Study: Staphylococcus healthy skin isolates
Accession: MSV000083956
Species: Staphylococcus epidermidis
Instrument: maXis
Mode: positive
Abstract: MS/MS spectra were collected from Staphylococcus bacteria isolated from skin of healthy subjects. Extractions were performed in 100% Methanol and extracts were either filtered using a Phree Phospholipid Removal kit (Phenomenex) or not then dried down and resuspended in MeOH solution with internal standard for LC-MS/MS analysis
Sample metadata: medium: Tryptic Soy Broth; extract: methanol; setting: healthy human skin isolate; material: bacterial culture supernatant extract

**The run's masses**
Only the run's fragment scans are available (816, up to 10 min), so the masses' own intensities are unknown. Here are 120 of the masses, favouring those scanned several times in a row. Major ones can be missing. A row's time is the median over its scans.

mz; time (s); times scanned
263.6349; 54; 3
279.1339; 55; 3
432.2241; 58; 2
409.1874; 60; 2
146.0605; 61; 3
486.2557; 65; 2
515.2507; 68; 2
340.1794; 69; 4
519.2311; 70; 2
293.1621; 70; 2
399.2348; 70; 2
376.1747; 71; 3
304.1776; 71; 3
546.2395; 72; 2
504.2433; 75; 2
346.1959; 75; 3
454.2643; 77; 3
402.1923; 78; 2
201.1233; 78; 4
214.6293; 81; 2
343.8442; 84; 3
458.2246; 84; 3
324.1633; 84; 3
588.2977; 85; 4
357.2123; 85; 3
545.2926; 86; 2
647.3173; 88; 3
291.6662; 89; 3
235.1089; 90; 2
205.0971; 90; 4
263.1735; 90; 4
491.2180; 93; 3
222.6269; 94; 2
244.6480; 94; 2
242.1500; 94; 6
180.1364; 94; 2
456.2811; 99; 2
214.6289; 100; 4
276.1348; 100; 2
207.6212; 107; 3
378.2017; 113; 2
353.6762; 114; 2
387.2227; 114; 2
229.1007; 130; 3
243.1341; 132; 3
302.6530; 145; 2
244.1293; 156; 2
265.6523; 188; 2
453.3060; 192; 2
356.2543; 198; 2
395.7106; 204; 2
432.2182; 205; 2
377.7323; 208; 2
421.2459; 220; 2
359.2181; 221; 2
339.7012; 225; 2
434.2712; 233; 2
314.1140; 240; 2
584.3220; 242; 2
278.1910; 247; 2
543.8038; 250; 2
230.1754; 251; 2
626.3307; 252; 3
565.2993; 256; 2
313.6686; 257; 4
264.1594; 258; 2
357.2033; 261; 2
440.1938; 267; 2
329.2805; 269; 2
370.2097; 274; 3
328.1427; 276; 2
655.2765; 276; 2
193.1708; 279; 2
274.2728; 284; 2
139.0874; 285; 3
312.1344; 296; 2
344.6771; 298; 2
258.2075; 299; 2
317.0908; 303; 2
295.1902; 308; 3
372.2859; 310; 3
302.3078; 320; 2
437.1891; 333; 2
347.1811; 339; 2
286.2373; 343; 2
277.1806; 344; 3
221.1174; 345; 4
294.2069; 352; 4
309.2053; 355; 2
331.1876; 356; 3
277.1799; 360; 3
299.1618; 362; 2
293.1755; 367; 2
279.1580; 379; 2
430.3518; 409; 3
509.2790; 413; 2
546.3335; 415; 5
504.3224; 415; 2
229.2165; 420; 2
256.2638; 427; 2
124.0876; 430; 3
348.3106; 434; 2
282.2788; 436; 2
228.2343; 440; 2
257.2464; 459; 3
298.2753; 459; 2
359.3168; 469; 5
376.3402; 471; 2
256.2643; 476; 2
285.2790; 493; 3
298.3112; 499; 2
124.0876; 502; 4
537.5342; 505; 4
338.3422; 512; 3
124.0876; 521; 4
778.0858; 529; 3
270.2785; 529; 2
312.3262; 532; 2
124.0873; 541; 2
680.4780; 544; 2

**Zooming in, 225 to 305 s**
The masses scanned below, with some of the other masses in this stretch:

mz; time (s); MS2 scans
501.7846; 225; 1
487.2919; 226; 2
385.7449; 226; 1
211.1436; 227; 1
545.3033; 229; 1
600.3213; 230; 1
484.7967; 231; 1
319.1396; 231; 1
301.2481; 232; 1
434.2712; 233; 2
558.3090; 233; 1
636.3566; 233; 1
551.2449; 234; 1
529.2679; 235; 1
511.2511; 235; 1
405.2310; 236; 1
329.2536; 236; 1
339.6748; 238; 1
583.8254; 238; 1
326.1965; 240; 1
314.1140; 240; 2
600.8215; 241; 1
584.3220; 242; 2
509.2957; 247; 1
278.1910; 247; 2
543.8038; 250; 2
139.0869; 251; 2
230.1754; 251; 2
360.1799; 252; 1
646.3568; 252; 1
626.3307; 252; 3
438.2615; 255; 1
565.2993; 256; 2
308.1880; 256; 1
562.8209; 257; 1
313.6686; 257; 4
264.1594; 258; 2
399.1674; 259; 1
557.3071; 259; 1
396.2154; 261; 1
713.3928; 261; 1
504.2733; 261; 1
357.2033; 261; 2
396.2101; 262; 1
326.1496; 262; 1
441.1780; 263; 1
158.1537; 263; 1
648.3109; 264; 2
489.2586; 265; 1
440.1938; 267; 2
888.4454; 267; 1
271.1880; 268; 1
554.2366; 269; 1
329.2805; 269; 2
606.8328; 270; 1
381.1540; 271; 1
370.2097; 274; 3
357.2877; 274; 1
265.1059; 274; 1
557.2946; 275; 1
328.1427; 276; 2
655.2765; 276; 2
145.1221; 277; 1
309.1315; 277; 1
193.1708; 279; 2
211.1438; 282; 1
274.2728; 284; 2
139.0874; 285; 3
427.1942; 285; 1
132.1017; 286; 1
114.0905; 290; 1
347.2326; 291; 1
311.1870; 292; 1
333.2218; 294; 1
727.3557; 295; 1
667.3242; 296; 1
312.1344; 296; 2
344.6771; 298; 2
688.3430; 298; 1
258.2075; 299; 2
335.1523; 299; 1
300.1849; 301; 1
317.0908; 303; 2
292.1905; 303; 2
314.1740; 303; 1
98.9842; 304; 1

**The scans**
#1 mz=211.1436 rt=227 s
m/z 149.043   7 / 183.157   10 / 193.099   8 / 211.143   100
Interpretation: Best ion formula, uncertain: C11H19N2O2+.

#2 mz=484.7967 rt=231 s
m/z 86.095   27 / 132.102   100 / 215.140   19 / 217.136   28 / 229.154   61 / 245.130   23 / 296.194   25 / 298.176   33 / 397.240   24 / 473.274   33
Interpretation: Fragments with one fitting formula: 86.095 C5H12N+. No formula scored well. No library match.

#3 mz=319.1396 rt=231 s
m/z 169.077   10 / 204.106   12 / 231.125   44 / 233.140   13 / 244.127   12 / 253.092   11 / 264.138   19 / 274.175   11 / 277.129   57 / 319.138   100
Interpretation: Mass differences fit C2H2O to 277.129, C3H2O3 to 233.140. No formula scored well. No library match.

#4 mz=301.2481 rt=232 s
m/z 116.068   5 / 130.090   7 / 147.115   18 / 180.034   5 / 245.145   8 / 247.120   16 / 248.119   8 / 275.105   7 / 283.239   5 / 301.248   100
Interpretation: Best ion formula, uncertain: C16H33N2O3+. This scan alone may not settle the call.

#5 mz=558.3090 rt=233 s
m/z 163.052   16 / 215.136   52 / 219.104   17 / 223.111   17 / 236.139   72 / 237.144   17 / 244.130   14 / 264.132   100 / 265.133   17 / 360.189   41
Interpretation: No formula scored well. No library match.

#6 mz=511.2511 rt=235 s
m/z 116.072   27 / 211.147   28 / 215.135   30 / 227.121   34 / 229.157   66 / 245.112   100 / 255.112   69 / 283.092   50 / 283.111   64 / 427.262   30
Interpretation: C27H35N4O6+; most likely C27H34N4O6 as [M+H]+. No structure assigned. This scan alone may not settle the call.
Fragment ions: m/z 116.072 C5H10NO2+ | m/z 211.147 C16H19+ | m/z 227.121 C7H19N2O6+ | m/z 245.112 C10H17N2O5+ | m/z 255.112 C15H15N2O2+ | m/z 283.092 C12H15N2O6+ | m/z 427.262 C25H35N2O4+ (loss of C2N2O2)

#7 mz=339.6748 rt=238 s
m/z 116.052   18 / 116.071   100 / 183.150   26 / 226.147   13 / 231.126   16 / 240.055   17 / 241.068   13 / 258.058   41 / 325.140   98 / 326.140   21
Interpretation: Fragments with one fitting formula: 116.071 C5H10NO2+. No formula scored well. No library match.

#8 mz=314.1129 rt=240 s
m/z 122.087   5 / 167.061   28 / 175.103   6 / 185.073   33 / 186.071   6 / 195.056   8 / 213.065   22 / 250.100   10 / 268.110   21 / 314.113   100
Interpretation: C16H16N3O4+; most likely C16H15N3O4 as [M+H]+. No structure assigned.
Fragment ions: m/z 167.061 C11H7N2+ (loss of C5H9NO4) | m/z 185.073 C11H9N2O+ (loss of C5H7NO3) | m/z 195.056 C12H7N2O+ (loss of C4H9NO3) | m/z 213.065 C12H9N2O2+ (loss of C4H7NO2) | m/z 250.100 C15H12N3O+ (loss of CH2O2 + H2O) | m/z 268.110 C15H14N3O2+ (loss of CH2O2) | m/z 314.113 C16H16N3O4+ precursor

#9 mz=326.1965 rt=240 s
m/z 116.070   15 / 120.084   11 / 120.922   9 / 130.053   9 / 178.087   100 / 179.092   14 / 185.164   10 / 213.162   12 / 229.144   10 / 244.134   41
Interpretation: Fragments with one fitting formula: 116.070 C5H10NO2+. No formula scored well. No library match.

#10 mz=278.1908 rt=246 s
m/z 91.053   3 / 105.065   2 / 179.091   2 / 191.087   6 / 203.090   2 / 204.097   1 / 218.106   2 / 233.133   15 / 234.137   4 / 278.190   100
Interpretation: The ion is C20H24N+. This scan alone may not settle the call.
Fragment ions: m/z 91.053 C7H7+ (loss of C13H17N) | m/z 191.087 C15H11+ (loss of C5H13N) | m/z 233.133 C18H17+ (loss of C2H7N) | m/z 278.190 C20H24N+ precursor

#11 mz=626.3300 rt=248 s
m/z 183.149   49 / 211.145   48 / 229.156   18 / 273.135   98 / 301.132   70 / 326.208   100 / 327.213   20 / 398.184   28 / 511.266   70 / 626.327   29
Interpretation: C31H44N7O7+; most likely C31H43N7O7 as [M+H]+. No structure assigned.
Fragment ions: m/z 183.149 C10H19N2O+ | m/z 398.184 C20H24N5O4+ | m/z 626.327 C31H44N7O7+ precursor

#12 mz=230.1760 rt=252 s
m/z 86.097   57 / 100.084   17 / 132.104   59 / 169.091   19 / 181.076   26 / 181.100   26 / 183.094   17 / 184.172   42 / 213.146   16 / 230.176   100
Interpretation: C12H24NO3+; most likely C12H23NO3 as [M+H]+. No structure assigned.

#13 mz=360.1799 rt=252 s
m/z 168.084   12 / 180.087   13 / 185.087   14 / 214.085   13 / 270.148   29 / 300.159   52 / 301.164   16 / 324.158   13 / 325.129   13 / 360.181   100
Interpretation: Best ion formula, uncertain: C20H26NO5+.

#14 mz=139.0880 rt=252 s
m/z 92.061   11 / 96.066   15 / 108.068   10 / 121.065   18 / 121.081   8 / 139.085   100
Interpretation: The ion is C7H11N2O+. This scan alone may not settle the call.

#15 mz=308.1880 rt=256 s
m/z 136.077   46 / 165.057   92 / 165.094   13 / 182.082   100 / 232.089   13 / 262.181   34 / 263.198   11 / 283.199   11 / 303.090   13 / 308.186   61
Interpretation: Tentatively Tyr-C8:0, CCCCCCCC(=O)NC(Cc1ccc(O)cc1)C(=O)O or a related isomer (C17H25NO4, [M+H]+). This scan alone may not settle the call.
Possible structures for C17H25NO4 [M+H]+ (probability): Tyr-C8:0, CCCCCCCC(=O)NC(Cc1ccc(O)cc1)C(=O)O (15%) | none of these (85%)
Fragment ions: m/z 136.077 C8H10NO+ (loss of C9H16O3) | m/z 182.082 C9H12NO3+ (loss of C8H14O) | m/z 262.181 C16H24NO2+ (loss of CH2O2) | m/z 308.186 C17H26NO4+ precursor

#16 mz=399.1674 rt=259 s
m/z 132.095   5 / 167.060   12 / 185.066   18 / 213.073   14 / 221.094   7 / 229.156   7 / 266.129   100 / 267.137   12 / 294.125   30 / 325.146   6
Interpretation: C20H23N4O5+; most likely C20H22N4O5 as [M+H]+. No structure assigned.
Possible structures for C20H22N4O5 [M+H]+ (probability): CC(C)C(NC(=O)c1cc2c(cn1)[nH]c1ccccc12)C(=O)NC(CO)C(=O)O (in silico) (22%) | none of these (78%)
Fragment ions: m/z 167.060 C11H7N2+ | m/z 185.066 C6H9N4O3+ | m/z 266.129 C16H16N3O+ (loss of C4H7NO4) | m/z 267.137 C18H19O2+ (loss of C2H4N4O3) | m/z 294.125 C17H16N3O2+ (loss of C3H7NO3)

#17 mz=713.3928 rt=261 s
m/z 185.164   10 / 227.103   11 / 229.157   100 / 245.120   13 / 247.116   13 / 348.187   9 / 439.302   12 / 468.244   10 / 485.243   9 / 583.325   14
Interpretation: No formula scored well. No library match.

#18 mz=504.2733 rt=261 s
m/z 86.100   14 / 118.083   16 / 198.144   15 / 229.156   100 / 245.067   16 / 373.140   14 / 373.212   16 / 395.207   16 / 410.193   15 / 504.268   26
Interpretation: Best ion formula, uncertain: C26H38N3O7+. This scan alone may not settle the call.
Fragment ions: m/z 229.156 C11H21N2O3+ | m/z 245.067 C10H13O7+ | m/z 373.140 C19H21N2O6+ (loss of C7H17NO) | m/z 373.212 C21H29N2O4+ (loss of C5H9NO3) | m/z 395.207 C21H31O7+ (loss of C5H7N3) | m/z 504.268 C26H38N3O7+ precursor

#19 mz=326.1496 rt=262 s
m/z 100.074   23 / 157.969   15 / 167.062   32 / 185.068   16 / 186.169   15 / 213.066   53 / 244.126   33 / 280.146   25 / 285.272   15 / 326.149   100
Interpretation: Best ion formula, uncertain: C18H20N3O3+.

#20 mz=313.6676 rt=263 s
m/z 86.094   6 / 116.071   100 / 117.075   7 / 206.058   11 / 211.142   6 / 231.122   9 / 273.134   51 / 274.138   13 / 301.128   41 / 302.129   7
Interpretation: Fragments with one fitting formula: 86.094 C5H12N+. No formula scored well. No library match.

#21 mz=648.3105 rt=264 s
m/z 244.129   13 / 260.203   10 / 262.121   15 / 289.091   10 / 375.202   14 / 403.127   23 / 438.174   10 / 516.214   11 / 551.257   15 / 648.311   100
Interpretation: C31H43N7NaO7+; most likely C31H43N7O7 as [M+Na]+. No structure assigned. Another ion of the same compound would help confirm this.
Fragment ions: m/z 260.203 C17H26NO+ | m/z 648.311 C31H43N7NaO7+ precursor

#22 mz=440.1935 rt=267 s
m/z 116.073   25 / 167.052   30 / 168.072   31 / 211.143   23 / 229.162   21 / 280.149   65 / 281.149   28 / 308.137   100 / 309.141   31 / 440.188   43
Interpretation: C22H26N5O5+; most likely C22H25N5O5 as [M+H]+. No structure assigned. This scan alone may not settle the call.
Possible structures for C22H25N5O5 [M+H]+ (probability): CC(C)CC(NC(=O)c1cc2c(cn1)[nH]c1ccccc12)C(=O)NC(CC(N)=O)C(=O)O (in silico) (13%) | none of these (87%)
Fragment ions: m/z 211.143 C11H19N2O2+ | m/z 440.188 C22H26N5O5+ precursor

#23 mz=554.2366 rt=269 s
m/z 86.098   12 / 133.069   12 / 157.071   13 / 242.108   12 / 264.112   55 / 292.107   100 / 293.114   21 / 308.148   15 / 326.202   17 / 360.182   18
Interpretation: Best ion formula, uncertain: C31H32N5O5+.
Fragment ions: m/z 157.071 C5H9N4O2+ | m/z 292.107 C17H14N3O2+

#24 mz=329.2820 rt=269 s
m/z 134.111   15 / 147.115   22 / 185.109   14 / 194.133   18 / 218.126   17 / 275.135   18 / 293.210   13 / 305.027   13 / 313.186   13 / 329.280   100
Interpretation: Best ion formula, uncertain: C18H37N2O3+. This scan alone may not settle the call. Some main peaks are unassigned, so the spectrum may be mixed.

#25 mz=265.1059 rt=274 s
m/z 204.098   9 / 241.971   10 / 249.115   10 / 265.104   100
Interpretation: Best ion formula, uncertain: C12H18NaO5+. Another ion of the same compound would help confirm this.

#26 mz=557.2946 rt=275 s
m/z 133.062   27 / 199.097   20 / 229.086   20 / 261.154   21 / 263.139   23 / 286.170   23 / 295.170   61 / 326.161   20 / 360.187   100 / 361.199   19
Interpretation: Best ion formula, uncertain: C29H41N4O7+. This scan alone may not settle the call.
Fragment ions: m/z 133.062 C4H9N2O3+ | m/z 229.086 C14H13O3+ | m/z 261.154 C10H21N4O4+ | m/z 263.139 C14H19N2O3+ | m/z 295.170 C20H23O2+ | m/z 326.161 C16H24NO6+

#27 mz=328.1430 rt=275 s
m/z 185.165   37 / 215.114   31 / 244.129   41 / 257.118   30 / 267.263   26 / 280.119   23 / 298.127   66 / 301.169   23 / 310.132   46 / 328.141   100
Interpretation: Mass differences fit H2O to 310.132. No formula scored well. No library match.

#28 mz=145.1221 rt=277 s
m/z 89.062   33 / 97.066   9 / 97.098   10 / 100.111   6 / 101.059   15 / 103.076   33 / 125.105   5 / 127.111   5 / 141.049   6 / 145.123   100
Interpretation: The ion is C8H17O2+. This scan alone may not settle the call.

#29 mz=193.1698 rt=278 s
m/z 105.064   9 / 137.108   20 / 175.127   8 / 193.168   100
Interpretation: Best ion formula, uncertain: C12H21N2+.
Fragment ions: m/z 137.108 C8H13N2+ (loss of C4H8) | m/z 193.168 C12H21N2+ precursor

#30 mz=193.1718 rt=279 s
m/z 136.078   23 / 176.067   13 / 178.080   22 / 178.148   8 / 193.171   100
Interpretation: Best ion formula, uncertain: C12H21N2+. This scan alone may not settle the call.

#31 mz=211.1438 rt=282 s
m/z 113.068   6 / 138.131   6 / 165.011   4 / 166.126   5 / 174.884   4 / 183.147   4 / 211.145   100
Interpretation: C11H19N2O2+; most likely C11H18N2O2 as [M+H]+. No structure assigned.

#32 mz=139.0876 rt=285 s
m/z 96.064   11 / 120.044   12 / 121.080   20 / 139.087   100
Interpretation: Best ion formula, uncertain: C7H11N2O+. This scan alone may not settle the call.

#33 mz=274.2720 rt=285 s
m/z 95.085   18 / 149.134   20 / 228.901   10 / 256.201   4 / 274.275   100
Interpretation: Best ion formula, uncertain: C16H36NO2+. This scan alone may not settle the call.

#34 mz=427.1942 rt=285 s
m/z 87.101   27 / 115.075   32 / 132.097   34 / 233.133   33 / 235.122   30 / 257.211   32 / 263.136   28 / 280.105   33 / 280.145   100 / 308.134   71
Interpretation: C22H27N4O5+; most likely C22H26N4O5 as [M+H]+. No structure assigned. This scan alone may not settle the call.
Possible structures for C22H26N4O5 [M+H]+ (probability): CC(C)CC(NC(=O)c1cc2c(cn1)[nH]c1ccccc12)C(=O)NC(C(=O)O)C(C)O (5%) | CCC(C)C(NC(=O)c1cc2c(cn1)[nH]c1ccccc12)C(=O)NC(C(=O)O)C(C)O (5%) | none of these (90%)
Fragment ions: m/z 115.075 C6H11O2+ | m/z 233.133 C18H17+ (loss of C4H10N4O5) | m/z 235.122 C16H15N2+ (loss of C6H12N2O5) | m/z 280.105 C16H14N3O2+ (loss of C6H13NO3) | m/z 280.145 C17H18N3O+ (loss of C5H9NO4)

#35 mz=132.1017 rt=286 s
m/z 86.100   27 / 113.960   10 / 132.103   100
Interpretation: The ion is C6H14NO2+. This scan alone may not settle the call.

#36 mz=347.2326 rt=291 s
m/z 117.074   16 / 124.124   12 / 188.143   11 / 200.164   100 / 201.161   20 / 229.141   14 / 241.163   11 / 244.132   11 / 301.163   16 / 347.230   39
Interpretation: Best ion formula, uncertain: C20H31N2O3+.
Fragment ions: m/z 188.143 C13H18N+ (loss of C7H13NO3) | m/z 200.164 C11H22NO2+ (loss of C9H9NO) | m/z 244.132 C15H18NO2+ (loss of C5H13NO) | m/z 347.230 C20H31N2O3+ precursor

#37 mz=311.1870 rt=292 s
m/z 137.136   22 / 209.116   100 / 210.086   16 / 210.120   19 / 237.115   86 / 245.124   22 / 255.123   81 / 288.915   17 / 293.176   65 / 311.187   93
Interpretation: C17H27O5+; most likely C17H26O5 as [M+H]+. No structure assigned. This scan alone may not settle the call.
Fragment ions: m/z 209.116 C12H17O3+ (loss of C5H10O2) | m/z 255.123 C13H19O5+ (loss of C4H8) | m/z 293.176 C17H25O4+ (loss of H2O) | m/z 311.187 C17H27O5+ precursor

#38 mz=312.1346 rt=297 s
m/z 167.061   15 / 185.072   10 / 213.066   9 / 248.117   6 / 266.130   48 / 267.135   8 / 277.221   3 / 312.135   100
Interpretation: [M+H]+ of C17H17N3O3; best candidate, uncertain: CC(C)C(NC(=O)c1cc2c(cn1)[nH]c1ccccc12)C(=O)O.
Possible structures for C17H17N3O3 [M+H]+ (probability): CC(C)C(NC(=O)c1cc2c(cn1)[nH]c1ccccc12)C(=O)O (54%) | CC(C)C(NC(=O)c1nccc2c1[nH]c1ccccc12)C(=O)O (in silico) (5%) | none of these (41%)
Fragment ions: m/z 167.061 C11H7N2+ (loss of C6H11NO3) | m/z 185.072 C11H9N2O+ (loss of C6H9NO2) | m/z 213.066 C12H9N2O2+ (loss of C5H9NO) | m/z 248.117 C16H14N3+ (loss of CH2O2 + H2O) | m/z 266.130 C16H16N3O+ (loss of CH2O2) | m/z 312.135 C17H18N3O3+ precursor

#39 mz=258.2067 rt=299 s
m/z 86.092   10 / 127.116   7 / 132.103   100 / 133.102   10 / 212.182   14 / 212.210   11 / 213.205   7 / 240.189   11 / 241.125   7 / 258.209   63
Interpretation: Best ion formula, uncertain: C14H28NO3+. Likely class: Carboxylic acids and derivatives.
Possible structures for C14H27NO3 [M+H]+ (probability): Leu-C8:0, CCCCCCCC(=O)NC(CC(C)C)C(=O)O (32%) | none of these (68%)
Fragment ions: m/z 132.103 C6H14NO2+ (loss of C8H14O) | m/z 133.102 C10H13+ | m/z 258.209 C14H28NO3+ precursor

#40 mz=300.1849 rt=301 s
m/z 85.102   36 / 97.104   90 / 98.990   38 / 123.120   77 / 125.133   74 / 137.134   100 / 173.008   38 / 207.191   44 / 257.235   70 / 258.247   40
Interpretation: Mass differences fit C8H13NO5 to 97.104. Fragments with one fitting formula: 137.134 C10H17+, 125.133 C9H17+, 85.102 C6H13+. No formula scored well. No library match.

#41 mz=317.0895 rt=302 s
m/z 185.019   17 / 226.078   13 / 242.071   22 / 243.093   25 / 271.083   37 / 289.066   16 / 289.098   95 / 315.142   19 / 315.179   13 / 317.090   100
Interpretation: C19H13N2O3+; most likely C19H12N2O3 as [M+H]+. No structure assigned. This scan alone may not settle the call.
Possible structures for C19H12N2O3 [M+H]+ (probability): 1-benzoyl-9H-pyrido[3,4-b]indole-3-carboxylic acid, O=C(O)c1cc2c([nH]c3ccccc32)c(C(=O)c2ccccc2)n1 (15%) | none of these (85%)
Fragment ions: m/z 243.093 C17H11N2+ (loss of C2H2O3) | m/z 271.083 C18H11N2O+ (loss of CH2O2) | m/z 289.098 C18H13N2O2+ (loss of CO) | m/z 317.090 C19H13N2O3+ precursor

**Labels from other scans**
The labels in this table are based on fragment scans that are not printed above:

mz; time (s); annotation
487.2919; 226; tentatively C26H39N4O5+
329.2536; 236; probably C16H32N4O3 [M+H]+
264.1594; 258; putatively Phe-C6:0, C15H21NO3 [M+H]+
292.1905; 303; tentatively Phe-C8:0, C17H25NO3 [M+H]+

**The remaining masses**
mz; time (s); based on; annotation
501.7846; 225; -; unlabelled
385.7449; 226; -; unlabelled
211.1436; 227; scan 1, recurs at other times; tentatively C11H19N2O2+ (perhaps background, or a peak's tail)
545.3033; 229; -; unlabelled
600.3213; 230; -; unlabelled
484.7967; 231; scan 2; unlabelled
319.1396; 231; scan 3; unlabelled
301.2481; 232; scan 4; tentatively C16H33N2O3+
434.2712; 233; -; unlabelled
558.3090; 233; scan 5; unlabelled
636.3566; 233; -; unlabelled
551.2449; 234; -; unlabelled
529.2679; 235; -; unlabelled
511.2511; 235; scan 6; probably C27H34N4O6 [M+H]+
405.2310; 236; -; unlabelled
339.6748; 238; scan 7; unlabelled
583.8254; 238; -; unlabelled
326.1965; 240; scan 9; unlabelled
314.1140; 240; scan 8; probably C16H15N3O4 [M+H]+
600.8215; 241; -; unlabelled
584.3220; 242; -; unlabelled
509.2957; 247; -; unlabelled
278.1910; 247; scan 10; probably C20H24N+
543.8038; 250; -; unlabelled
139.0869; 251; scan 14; probably C7H11N2O+
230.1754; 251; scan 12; probably C12H23NO3 [M+H]+
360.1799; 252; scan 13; tentatively C20H26NO5+
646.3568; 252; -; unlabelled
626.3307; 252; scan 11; probably C31H43N7O7 [M+H]+
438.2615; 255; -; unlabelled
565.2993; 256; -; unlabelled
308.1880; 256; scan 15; tentatively Tyr-C8:0 or an isomer, C17H25NO4 [M+H]+
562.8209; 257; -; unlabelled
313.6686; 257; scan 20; unlabelled
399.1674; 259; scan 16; probably C20H22N4O5 [M+H]+
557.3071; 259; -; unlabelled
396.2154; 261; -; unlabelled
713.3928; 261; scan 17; unlabelled
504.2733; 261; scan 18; tentatively C26H38N3O7+
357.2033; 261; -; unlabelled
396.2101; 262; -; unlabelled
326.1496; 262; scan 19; tentatively C18H20N3O3+
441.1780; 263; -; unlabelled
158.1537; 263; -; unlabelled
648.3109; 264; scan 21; probably C31H43N7O7 [M+Na]+
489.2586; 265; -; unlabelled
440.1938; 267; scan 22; probably C22H25N5O5 [M+H]+
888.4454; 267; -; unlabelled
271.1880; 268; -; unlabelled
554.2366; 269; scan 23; tentatively C31H32N5O5+
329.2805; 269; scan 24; tentatively C18H37N2O3+ (the spectrum may be mixed)
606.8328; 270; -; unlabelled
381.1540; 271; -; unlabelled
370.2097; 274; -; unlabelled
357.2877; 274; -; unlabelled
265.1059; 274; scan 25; tentatively C12H18NaO5+
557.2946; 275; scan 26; tentatively C29H41N4O7+
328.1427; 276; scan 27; unlabelled
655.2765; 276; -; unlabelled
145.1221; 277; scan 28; probably C8H17O2+
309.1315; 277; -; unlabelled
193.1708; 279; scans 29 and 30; tentatively C12H21N2+
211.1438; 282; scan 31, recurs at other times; probably C11H18N2O2 [M+H]+ (perhaps background, or a peak's tail)
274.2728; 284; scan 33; tentatively C16H36NO2+
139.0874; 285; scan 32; tentatively C7H11N2O+
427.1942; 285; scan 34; probably C22H26N4O5 [M+H]+
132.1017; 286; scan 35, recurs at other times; probably C6H14NO2+ (perhaps background, or a peak's tail)
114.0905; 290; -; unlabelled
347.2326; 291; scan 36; tentatively C20H31N2O3+
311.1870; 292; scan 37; probably C17H26O5 [M+H]+
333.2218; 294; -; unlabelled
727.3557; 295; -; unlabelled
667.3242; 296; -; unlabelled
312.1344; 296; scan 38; tentatively CC(C)C(NC(=O)c1cc2c(cn1)[nH]c1ccccc12)C(=O)O, C17H17N3O3 [M+H]+
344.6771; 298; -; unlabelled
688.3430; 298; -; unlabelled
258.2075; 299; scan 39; tentatively C14H28NO3+
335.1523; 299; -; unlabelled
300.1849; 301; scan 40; unlabelled
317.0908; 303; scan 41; probably C19H12N2O3 [M+H]+
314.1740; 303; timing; probably [M+Na]+ of the molecule that gives 292.1905 (tentatively Phe-C8:0)
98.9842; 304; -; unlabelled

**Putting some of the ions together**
- At 303 s, 2 masses probably come from one molecule, tentatively Phe-C8:0 (C17H25NO3): 292.1905 [M+H]+ and 314.1740 [M+Na]+.